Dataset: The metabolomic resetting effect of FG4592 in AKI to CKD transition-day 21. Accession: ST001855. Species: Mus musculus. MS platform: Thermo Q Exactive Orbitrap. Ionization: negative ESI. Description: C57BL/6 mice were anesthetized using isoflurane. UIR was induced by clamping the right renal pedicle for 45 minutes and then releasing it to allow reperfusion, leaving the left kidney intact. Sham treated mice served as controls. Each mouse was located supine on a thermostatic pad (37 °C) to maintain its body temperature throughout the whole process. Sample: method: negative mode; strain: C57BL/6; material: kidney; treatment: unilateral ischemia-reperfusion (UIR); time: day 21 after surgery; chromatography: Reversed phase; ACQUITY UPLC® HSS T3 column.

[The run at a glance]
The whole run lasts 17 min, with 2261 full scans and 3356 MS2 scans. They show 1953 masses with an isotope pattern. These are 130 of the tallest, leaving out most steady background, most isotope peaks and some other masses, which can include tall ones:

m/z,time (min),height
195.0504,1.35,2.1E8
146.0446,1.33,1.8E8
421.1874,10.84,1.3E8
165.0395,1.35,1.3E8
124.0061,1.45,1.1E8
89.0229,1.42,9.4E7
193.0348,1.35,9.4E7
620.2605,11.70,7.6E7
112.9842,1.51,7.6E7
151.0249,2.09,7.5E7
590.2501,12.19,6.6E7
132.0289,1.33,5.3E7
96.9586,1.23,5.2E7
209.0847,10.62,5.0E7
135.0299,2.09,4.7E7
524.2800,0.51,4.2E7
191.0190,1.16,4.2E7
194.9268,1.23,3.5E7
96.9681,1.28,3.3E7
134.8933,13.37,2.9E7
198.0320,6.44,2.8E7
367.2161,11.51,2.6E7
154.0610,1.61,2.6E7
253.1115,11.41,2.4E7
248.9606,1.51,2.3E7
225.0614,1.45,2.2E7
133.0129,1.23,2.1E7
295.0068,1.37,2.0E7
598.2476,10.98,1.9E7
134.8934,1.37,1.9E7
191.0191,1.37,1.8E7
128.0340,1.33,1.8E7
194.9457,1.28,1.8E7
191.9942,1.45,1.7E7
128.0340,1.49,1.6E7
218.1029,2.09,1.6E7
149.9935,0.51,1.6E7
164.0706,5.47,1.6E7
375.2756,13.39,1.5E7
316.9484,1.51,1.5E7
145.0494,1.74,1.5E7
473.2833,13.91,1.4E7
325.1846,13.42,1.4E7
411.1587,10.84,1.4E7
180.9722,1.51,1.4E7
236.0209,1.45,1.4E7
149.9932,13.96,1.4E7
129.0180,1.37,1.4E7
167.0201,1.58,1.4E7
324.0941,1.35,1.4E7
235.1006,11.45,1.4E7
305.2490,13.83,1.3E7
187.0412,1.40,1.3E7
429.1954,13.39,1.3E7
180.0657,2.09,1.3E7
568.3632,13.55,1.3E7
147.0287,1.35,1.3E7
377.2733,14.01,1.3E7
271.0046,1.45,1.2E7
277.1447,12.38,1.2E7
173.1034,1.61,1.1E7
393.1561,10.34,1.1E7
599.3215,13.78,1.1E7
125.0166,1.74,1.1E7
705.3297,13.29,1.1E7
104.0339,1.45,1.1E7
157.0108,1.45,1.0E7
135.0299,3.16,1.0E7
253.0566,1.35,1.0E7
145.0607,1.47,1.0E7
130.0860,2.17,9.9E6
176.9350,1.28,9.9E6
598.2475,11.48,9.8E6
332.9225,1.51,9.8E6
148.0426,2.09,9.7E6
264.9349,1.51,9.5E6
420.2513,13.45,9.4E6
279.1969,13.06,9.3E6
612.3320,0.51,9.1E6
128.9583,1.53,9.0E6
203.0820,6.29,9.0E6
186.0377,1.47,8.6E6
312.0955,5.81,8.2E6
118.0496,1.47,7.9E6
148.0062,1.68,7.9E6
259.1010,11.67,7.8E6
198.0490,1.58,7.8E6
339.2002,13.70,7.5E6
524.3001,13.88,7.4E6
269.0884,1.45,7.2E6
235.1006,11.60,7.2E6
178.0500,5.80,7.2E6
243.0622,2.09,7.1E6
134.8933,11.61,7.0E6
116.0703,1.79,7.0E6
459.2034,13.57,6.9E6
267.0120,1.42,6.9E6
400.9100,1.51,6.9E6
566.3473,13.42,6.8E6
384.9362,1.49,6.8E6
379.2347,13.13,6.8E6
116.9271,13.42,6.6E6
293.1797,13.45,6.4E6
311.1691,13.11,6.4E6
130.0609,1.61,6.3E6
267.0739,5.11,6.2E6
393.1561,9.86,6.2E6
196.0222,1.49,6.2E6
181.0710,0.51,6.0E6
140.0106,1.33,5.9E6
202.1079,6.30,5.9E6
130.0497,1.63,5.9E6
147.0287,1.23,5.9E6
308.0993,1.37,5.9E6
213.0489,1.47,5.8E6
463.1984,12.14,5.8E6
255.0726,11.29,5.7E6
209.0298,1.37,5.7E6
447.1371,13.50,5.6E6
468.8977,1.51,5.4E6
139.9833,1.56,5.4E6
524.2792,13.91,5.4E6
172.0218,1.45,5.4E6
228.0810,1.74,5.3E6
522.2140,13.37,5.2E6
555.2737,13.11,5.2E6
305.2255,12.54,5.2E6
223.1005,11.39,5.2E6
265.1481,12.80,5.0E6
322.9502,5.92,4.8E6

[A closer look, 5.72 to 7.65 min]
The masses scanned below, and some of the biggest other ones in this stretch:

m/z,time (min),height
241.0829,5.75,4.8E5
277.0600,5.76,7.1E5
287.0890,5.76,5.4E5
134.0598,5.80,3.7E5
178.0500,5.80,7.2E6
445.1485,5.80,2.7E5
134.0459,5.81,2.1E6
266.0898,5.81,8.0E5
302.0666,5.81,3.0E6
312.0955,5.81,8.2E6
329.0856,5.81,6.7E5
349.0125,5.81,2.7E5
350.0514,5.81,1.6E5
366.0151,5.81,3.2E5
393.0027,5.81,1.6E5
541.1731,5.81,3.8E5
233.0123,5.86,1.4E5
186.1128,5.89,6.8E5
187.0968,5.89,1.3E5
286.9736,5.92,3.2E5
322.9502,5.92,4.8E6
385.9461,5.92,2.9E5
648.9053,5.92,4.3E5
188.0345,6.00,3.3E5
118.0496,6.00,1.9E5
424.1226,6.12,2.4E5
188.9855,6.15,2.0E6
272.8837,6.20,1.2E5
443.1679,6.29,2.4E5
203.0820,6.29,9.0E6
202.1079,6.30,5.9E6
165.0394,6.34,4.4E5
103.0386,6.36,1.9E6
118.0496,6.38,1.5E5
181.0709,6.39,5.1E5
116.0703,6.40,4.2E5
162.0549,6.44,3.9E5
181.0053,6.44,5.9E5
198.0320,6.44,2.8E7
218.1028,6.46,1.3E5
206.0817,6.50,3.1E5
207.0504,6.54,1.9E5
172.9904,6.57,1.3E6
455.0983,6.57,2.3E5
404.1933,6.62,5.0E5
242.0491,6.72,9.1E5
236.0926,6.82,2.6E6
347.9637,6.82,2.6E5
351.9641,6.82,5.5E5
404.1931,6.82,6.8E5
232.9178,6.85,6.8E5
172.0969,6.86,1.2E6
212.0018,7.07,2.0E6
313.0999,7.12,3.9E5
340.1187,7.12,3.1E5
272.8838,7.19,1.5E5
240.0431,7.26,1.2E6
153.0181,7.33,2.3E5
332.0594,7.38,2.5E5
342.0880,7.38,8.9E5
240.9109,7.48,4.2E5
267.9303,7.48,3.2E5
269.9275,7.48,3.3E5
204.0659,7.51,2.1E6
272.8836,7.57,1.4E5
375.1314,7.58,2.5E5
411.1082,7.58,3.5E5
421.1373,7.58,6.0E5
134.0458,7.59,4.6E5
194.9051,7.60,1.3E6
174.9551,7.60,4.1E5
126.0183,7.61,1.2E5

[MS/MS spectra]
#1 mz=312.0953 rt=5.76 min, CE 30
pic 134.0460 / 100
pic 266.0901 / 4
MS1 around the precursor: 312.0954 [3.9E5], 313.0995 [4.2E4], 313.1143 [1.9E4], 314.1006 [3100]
[M+HCOO]- of C10H13N5O4; best candidate, uncertain: Adenosine, Nc1ncnc2c1ncn2C1OC(CO)C(O)C1O. Likely class: Purine nucleosides.
Peak formulas, by exact mass:
- 266.0901 C10H12N5O4- (loss of CH2O2)
Structure candidates for C10H13N5O4 [M+HCOO]-, most likely first:
- Adenosine, Nc1ncnc2c1ncn2C1OC(CO)C(O)C1O (0.63)
- something else (0.37)

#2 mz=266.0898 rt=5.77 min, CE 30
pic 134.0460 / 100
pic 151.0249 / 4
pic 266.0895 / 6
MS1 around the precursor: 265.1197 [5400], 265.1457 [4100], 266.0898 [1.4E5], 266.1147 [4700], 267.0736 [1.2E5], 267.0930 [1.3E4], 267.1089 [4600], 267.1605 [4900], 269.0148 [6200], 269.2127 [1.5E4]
Comes out with scan 1, and the two masses fit one molecule, C10H13N5O4, as [M+HCOO]- there and [M-H]- here. So this ion is probably C10H12N5O4-.
Peak formulas, by exact mass:
- 134.0460 C5H4N5-
- 151.0249 C5H3N4O2-
- 266.0895 C10H12N5O4- (precursor)

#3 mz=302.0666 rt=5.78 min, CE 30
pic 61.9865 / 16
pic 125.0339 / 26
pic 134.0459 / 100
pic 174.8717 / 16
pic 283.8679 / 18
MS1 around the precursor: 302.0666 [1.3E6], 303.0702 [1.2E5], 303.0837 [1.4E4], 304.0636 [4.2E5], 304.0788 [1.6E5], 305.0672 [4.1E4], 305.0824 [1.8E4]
Appears at about the same time as scan 1, and the two masses fit one molecule, C10H13N5O4, as [M+HCOO]- there and [M+Cl]- here. That would make the ion C10H13ClN5O4-.
Peak formulas, by exact mass:
- 125.0339 C5H5N2O2-

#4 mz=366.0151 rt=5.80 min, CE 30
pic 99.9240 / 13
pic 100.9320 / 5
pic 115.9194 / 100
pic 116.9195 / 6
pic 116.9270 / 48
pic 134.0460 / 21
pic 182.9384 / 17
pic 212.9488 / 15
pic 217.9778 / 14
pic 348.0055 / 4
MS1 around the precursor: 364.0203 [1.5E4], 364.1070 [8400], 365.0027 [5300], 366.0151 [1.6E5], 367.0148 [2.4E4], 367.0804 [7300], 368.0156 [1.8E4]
Reads as inorganic or metal-containing ion.

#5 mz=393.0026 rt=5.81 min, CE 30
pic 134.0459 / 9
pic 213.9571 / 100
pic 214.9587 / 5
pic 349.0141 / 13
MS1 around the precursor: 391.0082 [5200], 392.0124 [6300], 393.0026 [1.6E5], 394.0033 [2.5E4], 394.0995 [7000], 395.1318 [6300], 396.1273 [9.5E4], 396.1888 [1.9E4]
Reads as inorganic or metal-containing ion.

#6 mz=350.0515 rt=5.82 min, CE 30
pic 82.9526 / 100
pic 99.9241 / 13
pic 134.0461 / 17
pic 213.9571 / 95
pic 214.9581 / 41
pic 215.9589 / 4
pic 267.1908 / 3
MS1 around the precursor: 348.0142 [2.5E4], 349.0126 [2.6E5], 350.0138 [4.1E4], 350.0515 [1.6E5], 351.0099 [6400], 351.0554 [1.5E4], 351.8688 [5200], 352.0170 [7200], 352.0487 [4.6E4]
Reads as inorganic or metal-containing ion.

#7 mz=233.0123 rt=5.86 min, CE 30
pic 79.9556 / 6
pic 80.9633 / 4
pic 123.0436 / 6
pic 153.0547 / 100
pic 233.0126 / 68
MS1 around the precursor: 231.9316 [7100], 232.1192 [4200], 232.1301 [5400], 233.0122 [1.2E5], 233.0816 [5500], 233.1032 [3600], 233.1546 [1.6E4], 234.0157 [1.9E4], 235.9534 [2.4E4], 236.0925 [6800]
Ion C8H9O6S-, likely [M-H]- of C8H10O6S; structure open. Likely class: Organic sulfuric acids and derivatives.
Peak formulas, by exact mass:
- 80.9633 HO3S-
- 123.0436 C7H7O2-
- 153.0547 C8H9O3- (loss of SO3)
- 233.0126 C8H9O6S- (precursor)
Structure candidates for C8H10O6S [M-H]-, most likely first:
- Hydroxy Tyrosol 4-Sulfate, O=S(=O)(O)Oc1ccc(CCO)cc1O (0.09)
- Hydroxytyrosol 3'-sulfate, O=S(=O)(O)Oc1cc(CCO)ccc1O (0.06)
- something else (0.85)

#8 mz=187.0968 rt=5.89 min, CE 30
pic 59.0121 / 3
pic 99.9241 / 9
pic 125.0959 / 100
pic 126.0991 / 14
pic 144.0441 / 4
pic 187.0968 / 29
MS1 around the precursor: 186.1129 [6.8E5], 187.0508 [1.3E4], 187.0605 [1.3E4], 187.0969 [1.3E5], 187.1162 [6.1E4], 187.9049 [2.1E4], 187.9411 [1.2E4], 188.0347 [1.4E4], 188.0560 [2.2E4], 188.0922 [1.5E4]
Level 2: Azelaic acid | C9H16O4 | [M-H]- | C(CCCCCCC(=O)O)C(=O)O. Compound class: Lipids and lipid-like molecules > Fatty Acyls.
Peak formulas, by exact mass:
- 125.0959 C8H13O- (loss of CH2O3)
- 187.0968 C9H15O4- (precursor)

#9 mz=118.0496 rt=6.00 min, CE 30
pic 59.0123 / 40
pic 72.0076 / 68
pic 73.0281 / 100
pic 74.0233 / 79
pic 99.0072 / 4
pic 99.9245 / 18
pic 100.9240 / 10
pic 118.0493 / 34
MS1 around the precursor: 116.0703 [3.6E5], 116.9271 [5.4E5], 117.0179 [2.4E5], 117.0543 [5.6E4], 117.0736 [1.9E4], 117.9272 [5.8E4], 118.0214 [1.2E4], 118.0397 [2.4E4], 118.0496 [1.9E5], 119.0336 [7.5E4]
Ion C4H8NO3-, likely [M-H]- of C4H9NO3; structure open.
Peak formulas, by exact mass:
- 59.0123 C2H3O2- (loss of C2H5NO)
- 72.0076 C2H2NO2- (loss of C2H6O)
- 73.0281 C3H5O2- (loss of CH3NO)
- 74.0233 C2H4NO2- (loss of C2H4O)
- 118.0493 C4H8NO3- (precursor)
Structure candidates for C4H9NO3 [M-H]-, most likely first:
- threonine, CC(O)C(N)C(=O)O (0.45)
- O-methylserine, COCC(N)C(=O)O (0.15)
- 1-nitrosobutane-2,3-diol, CC(O)C(O)CN=O (0.03)
- something else (0.37)

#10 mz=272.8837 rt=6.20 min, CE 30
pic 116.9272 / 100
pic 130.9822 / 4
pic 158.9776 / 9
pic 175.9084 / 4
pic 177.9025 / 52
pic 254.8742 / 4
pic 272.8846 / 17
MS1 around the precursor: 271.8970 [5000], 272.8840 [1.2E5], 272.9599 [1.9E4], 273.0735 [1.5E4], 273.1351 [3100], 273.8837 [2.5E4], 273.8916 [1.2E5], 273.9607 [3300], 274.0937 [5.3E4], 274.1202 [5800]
Reads as inorganic or metal-containing ion.

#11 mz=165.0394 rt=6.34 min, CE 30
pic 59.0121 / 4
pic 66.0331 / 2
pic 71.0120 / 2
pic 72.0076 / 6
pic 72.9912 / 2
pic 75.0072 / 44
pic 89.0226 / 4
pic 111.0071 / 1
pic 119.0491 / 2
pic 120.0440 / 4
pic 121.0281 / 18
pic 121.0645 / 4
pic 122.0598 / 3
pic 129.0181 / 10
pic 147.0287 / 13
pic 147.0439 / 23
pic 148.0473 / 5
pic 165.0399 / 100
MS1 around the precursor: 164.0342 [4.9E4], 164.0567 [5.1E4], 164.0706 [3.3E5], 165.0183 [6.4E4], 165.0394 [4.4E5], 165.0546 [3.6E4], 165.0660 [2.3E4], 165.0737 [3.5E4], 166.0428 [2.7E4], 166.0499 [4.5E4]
Ion formula C5H9O6-; adduct and structure open. Likely class: Organooxygen compounds.
Peak formulas, by exact mass:
- 59.0121 C2H3O2-
- 71.0120 C3H3O2- (loss of C2H6O4)
- 75.0072 C2H3O3- (loss of C3H6O3)
- 89.0226 C3H5O3- (loss of C2H4O3)
- 129.0181 C5H5O4- (loss of 2 H2O)
- 147.0287 C5H7O5- (loss of H2O)
- 165.0399 C5H9O6- (precursor)

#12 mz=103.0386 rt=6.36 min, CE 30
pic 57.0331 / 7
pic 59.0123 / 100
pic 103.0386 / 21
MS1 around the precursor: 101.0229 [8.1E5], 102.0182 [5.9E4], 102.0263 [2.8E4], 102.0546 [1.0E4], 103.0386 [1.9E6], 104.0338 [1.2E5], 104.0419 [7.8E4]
Ion formula C4H7O3-; adduct and structure open.
Peak formulas, by exact mass:
- 57.0331 C3H5O- (loss of CH2O2)
- 59.0123 C2H3O2- (loss of C2H4O)
- 103.0386 C4H7O3- (precursor)

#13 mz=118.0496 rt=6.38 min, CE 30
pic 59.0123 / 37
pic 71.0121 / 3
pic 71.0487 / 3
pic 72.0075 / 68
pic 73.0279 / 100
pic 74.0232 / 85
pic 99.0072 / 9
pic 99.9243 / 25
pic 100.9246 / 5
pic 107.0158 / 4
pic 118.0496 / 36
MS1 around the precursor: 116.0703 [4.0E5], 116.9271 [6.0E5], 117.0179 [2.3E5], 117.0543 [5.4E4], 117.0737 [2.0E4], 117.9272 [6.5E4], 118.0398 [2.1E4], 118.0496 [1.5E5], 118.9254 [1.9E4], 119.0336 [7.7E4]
Ion C4H8NO3-, likely [M-H]- of C4H9NO3; structure open.
Peak formulas, by exact mass:
- 59.0123 C2H3O2- (loss of C2H5NO)
- 72.0075 C2H2NO2- (loss of C2H6O)
- 73.0279 C3H5O2- (loss of CH3NO)
- 74.0232 C2H4NO2- (loss of C2H4O)
- 118.0496 C4H8NO3- (precursor)
Structure candidates for C4H9NO3 [M-H]-, most likely first:
- threonine, CC(O)C(N)C(=O)O (0.45)
- O-methylserine, COCC(N)C(=O)O (0.15)
- 1-nitrosobutane-2,3-diol, CC(O)C(O)CN=O (0.03)
- something else (0.37)

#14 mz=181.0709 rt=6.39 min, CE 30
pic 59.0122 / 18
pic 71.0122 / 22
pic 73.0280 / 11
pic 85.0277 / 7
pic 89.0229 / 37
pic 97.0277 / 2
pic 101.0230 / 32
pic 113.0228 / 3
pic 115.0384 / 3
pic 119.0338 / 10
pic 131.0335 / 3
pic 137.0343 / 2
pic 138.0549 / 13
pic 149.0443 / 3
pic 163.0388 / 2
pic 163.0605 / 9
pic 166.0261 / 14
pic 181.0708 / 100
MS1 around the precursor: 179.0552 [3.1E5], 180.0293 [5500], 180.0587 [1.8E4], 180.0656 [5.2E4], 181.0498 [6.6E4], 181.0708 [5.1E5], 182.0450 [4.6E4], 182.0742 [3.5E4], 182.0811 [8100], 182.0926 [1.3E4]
Tentative: Mannitol (C6H14O6, [M-H]-), OCC(O)C(O)C(O)C(O)CO, or a close isomer. Class: Organic oxygen compounds / Organooxygen compounds.
Peak formulas, by exact mass:
- 59.0122 C2H3O2-
- 71.0122 C3H3O2-
- 73.0280 C3H5O2-
- 85.0277 C4H5O2-
- 89.0229 C3H5O3- (loss of C3H8O3)
- 97.0277 C5H5O2-
- 101.0230 C4H5O3-
- 113.0228 C5H5O3-
- 115.0384 C5H7O3-
- 119.0338 C4H7O4- (loss of C2H6O2)
- 131.0335 C5H7O4-
- 149.0443 C5H9O5- (loss of CH4O)
- 163.0605 C6H11O5- (loss of H2O)
- 181.0708 C6H13O6- (precursor)

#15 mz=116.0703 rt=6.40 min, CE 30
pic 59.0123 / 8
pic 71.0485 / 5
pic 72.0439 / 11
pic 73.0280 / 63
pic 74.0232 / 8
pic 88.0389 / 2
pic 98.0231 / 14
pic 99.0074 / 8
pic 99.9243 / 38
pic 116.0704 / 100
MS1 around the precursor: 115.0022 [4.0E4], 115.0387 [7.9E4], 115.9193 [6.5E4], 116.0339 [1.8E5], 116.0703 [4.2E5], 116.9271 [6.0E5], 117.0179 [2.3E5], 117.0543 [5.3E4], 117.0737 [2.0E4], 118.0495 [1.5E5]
Ion C5H10NO2-, likely [M-H]- of C5H11NO2; structure open. Likely class: Carboxylic acids and derivatives.
Peak formulas, by exact mass:
- 59.0123 C2H3O2- (loss of C3H7N)
- 71.0485 C4H7O- (loss of CH3NO)
- 72.0439 C3H6NO- (loss of C2H4O)
- 73.0280 C3H5O2- (loss of C2H5N)
- 74.0232 C2H4NO2- (loss of C3H6)
- 116.0704 C5H10NO2- (precursor)
Structure candidates for C5H11NO2 [M-H]-, most likely first:
- VALINE, CC(C)C(N)C(=O)O (0.10)
- something else (0.90)

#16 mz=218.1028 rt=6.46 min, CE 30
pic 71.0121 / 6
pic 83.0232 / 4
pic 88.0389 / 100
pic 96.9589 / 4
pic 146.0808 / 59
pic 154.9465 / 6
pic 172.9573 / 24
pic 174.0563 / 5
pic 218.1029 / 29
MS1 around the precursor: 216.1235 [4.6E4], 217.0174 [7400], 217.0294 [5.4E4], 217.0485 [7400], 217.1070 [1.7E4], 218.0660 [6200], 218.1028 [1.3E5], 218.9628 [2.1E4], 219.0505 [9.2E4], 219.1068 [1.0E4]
Ion formula C9H16NO5-; adduct and structure open. Likely class: Organooxygen compounds.
Peak formulas, by exact mass:
- 71.0121 C3H3O2-
- 88.0389 C3H6NO2-
- 146.0808 C6H12NO3- (loss of C3H4O2)
- 218.1029 C9H16NO5- (precursor)

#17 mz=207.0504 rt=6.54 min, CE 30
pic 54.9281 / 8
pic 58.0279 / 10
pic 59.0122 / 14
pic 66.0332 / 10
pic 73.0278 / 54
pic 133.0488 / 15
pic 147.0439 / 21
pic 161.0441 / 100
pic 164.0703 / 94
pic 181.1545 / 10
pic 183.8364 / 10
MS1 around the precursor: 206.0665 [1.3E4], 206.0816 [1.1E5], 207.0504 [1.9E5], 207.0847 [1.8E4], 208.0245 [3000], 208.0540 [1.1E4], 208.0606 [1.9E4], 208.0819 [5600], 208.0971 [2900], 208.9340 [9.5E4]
Ion formula C7H11O7-; adduct and structure open.
Peak formulas, by exact mass:
- 59.0122 C2H3O2-
- 73.0278 C3H5O2-
- 133.0488 C5H9O4- (loss of C2H2O3)
- 161.0441 C6H9O5- (loss of CH2O2)

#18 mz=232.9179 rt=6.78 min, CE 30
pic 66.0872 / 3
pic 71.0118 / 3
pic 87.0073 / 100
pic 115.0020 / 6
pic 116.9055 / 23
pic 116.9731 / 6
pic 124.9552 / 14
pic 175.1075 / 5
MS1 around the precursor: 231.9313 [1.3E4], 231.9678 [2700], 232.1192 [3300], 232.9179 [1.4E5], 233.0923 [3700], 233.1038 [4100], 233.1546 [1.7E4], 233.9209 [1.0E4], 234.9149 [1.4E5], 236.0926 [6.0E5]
Tentative composition C5H4Cl3O4-. This ion alone may not settle the call.
Peak formulas, by exact mass:
- 87.0073 C3H3O3-
- 115.0020 C4H3O4-
- 116.9731 C4H2ClO2-
- 124.9552 C3H3Cl2O-

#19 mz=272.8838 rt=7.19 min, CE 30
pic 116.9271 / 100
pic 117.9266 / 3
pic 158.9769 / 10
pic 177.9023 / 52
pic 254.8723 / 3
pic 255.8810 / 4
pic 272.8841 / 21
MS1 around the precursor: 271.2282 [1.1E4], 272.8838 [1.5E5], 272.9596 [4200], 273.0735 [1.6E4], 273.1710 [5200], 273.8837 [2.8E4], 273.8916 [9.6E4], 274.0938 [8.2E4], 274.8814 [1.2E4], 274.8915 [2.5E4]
Reads as inorganic or metal-containing ion.

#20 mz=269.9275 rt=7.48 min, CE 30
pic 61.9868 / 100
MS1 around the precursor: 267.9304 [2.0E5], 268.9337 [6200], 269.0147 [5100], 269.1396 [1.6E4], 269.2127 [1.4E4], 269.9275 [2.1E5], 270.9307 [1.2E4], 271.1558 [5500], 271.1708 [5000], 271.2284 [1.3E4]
Reads as inorganic or metal-containing ion.

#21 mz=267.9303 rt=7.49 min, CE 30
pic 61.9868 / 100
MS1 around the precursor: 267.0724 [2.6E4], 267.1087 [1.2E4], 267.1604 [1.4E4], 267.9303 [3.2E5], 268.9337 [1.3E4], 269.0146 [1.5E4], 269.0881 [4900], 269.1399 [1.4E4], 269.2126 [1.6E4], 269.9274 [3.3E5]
Reads as inorganic or metal-containing ion.

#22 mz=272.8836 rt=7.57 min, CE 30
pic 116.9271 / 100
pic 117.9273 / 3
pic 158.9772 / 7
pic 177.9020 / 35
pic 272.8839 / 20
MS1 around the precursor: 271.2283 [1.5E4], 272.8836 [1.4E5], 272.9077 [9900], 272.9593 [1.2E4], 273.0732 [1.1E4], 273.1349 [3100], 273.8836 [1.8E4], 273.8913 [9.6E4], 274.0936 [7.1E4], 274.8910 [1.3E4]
Reads as inorganic or metal-containing ion.

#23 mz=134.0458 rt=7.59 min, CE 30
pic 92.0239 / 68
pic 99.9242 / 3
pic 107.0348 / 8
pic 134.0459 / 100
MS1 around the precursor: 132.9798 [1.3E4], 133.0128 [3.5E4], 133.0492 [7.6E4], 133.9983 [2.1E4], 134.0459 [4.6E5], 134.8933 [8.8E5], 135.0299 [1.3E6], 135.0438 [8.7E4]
Precursor loses HCN to 107.0348. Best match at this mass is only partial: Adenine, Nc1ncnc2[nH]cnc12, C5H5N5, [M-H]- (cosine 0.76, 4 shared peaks).

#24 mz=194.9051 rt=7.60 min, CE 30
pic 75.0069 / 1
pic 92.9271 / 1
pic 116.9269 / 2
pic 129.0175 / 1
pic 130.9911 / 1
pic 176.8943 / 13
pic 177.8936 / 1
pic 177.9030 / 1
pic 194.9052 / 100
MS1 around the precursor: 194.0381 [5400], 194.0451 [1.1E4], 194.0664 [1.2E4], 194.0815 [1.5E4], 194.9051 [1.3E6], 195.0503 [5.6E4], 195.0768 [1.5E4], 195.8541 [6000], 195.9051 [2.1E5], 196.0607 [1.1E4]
Reads as inorganic or metal-containing ion.

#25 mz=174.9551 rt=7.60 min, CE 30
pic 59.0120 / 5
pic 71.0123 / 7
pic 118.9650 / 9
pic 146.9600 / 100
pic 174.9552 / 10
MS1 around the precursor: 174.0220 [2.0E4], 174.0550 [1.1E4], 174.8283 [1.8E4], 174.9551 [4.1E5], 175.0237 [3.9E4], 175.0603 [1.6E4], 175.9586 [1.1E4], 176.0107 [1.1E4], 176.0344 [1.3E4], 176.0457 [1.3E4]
Reads as inorganic or metal-containing ion.

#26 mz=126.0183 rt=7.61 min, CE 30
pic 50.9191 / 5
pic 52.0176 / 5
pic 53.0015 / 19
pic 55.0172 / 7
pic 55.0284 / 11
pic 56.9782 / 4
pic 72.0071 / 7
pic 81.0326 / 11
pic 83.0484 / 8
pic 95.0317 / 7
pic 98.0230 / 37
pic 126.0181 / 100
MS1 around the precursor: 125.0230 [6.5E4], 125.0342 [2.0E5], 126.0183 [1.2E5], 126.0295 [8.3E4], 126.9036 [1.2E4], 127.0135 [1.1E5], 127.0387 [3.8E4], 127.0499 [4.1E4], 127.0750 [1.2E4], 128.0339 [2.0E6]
Ion C5H4NO3-, likely [M-H]- of C5H5NO3; structure open.
Peak formulas, by exact mass:
- 52.0176 C3H2N- (loss of C2H2O3)
- 53.0015 C3HO- (loss of C2H3NO2)
- 55.0172 C3H3O- (loss of C2HNO2)
- 72.0071 C2H2NO2- (loss of C3H2O)
- 98.0230 C4H4NO2- (loss of CO)
- 126.0181 C5H4NO3- (precursor)

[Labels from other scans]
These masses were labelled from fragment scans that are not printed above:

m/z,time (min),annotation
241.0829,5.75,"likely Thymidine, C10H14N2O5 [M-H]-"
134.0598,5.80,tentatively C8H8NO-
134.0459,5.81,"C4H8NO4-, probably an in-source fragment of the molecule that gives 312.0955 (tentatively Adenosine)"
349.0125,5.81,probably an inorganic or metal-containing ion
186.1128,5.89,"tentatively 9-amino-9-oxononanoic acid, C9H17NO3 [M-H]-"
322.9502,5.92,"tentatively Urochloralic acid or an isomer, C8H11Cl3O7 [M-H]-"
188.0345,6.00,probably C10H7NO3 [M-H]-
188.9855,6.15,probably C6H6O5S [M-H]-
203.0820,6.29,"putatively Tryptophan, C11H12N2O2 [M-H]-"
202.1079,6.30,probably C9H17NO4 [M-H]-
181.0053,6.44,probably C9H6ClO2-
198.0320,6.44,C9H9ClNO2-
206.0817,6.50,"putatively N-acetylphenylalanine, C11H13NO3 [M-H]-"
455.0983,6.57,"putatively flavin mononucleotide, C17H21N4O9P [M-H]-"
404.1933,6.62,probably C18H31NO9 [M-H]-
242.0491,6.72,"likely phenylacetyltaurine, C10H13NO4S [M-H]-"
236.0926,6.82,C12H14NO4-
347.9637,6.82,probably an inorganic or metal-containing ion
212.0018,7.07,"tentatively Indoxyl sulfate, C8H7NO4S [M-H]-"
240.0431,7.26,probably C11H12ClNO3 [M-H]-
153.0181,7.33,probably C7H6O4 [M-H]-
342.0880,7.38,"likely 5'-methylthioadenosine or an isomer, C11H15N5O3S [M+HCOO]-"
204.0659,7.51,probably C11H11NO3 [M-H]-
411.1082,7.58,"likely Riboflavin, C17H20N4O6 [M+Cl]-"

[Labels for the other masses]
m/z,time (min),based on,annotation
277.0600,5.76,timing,probably [M+Cl]- of the molecule that gives 241.0829 (likely Thymidine)
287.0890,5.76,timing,probably [M+HCOO]- of the molecule that gives 241.0829 (likely Thymidine)
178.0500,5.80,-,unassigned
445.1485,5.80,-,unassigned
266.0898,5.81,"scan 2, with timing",probably [M-H]- of the molecule that gives 312.0955 (tentatively Adenosine)
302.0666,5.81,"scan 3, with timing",probably [M+Cl]- of the molecule that gives 312.0955 (tentatively Adenosine)
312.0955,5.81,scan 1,"tentatively Adenosine, C10H13N5O4 [M+HCOO]-"
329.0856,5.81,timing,probably [M+NO3]- of the molecule that gives 312.0955 (tentatively Adenosine)
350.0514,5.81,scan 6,probably an inorganic or metal-containing ion
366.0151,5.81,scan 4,probably an inorganic or metal-containing ion
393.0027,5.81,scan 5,probably an inorganic or metal-containing ion
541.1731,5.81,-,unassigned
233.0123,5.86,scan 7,probably C8H10O6S [M-H]-
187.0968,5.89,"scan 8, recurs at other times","putatively Azelaic acid, C9H16O4 [M-H]- (perhaps background, or a peak's tail)"
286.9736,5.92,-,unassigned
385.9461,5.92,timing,probably [M+NO3]- of the molecule that gives 322.9502 (tentatively Urochloralic acid or an isomer)
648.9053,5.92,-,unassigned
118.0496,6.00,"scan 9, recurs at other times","probably C4H9NO3 [M-H]- (perhaps background, or a peak's tail)"
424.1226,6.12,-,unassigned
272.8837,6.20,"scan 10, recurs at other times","probably an inorganic or metal-containing ion (perhaps background, or a peak's tail)"
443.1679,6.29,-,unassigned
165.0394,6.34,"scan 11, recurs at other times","C5H9O6- (perhaps background, or a peak's tail)"
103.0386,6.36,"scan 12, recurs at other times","C4H7O3- (perhaps background, or a peak's tail)"
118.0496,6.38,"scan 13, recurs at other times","probably C4H9NO3 [M-H]- (perhaps background, or a peak's tail)"
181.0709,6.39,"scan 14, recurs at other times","tentatively Mannitol or an isomer, C6H14O6 [M-H]- (perhaps background, or a peak's tail)"
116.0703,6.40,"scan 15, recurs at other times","probably C5H11NO2 [M-H]- (perhaps background, or a peak's tail)"
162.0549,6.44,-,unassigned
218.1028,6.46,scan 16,C9H16NO5-
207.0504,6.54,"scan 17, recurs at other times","C7H11O7- (perhaps background, or a peak's tail)"
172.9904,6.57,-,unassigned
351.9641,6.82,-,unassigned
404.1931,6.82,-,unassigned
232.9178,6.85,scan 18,tentatively C5H4Cl3O4-
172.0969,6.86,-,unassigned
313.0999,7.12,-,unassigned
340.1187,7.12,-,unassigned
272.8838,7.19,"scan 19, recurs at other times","probably an inorganic or metal-containing ion (perhaps background, or a peak's tail)"
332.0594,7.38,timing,probably [M+Cl]- of the molecule that gives 342.0880 (likely 5'-methylthioadenosine or an isomer)
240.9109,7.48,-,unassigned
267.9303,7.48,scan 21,probably an inorganic or metal-containing ion
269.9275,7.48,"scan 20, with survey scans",probably an isotope peak of 267.9303
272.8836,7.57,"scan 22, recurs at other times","probably an inorganic or metal-containing ion (perhaps background, or a peak's tail)"
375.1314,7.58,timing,probably [M-H]- of the molecule that gives 411.1082 (likely Riboflavin)
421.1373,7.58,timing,probably [M+HCOO]- of the molecule that gives 411.1082 (likely Riboflavin)
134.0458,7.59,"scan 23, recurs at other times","unassigned (perhaps background, or a peak's tail)"
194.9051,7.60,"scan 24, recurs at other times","probably an inorganic or metal-containing ion (perhaps background, or a peak's tail)"
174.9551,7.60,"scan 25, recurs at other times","probably an inorganic or metal-containing ion (perhaps background, or a peak's tail)"
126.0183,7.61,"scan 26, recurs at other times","probably C5H5NO3 [M-H]- (perhaps background, or a peak's tail)"

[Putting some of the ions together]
- At 5.75 min, 3 masses probably come from one molecule, likely Thymidine (C10H14N2O5): 241.0829 [M-H]-, 287.0890 [M+HCOO]- and 277.0600 [M+Cl]-.
- At 5.81 min, 5 masses probably come from one molecule, tentatively Adenosine (C10H13N5O4): 312.0955 [M+HCOO]-, 266.0898 [M-H]-, 302.0666 [M+Cl]-, 329.0856 [M+NO3]- and 134.0459 fragment.
- At 5.92 min, 2 masses probably come from one molecule, tentatively Urochloralic acid or an isomer (C8H11Cl3O7): 322.9502 [M-H]- and 385.9461 [M+NO3]-.
- At 7.38 min, 2 masses probably come from one molecule, likely 5'-methylthioadenosine or an isomer (C11H15N5O3S): 342.0880 [M+HCOO]- and 332.0594 [M+Cl]-.
- At 7.58 min, 3 masses probably come from one molecule, likely Riboflavin (C17H20N4O6): 411.1082 [M+Cl]-, 375.1314 [M-H]- and 421.1373 [M+HCOO]-.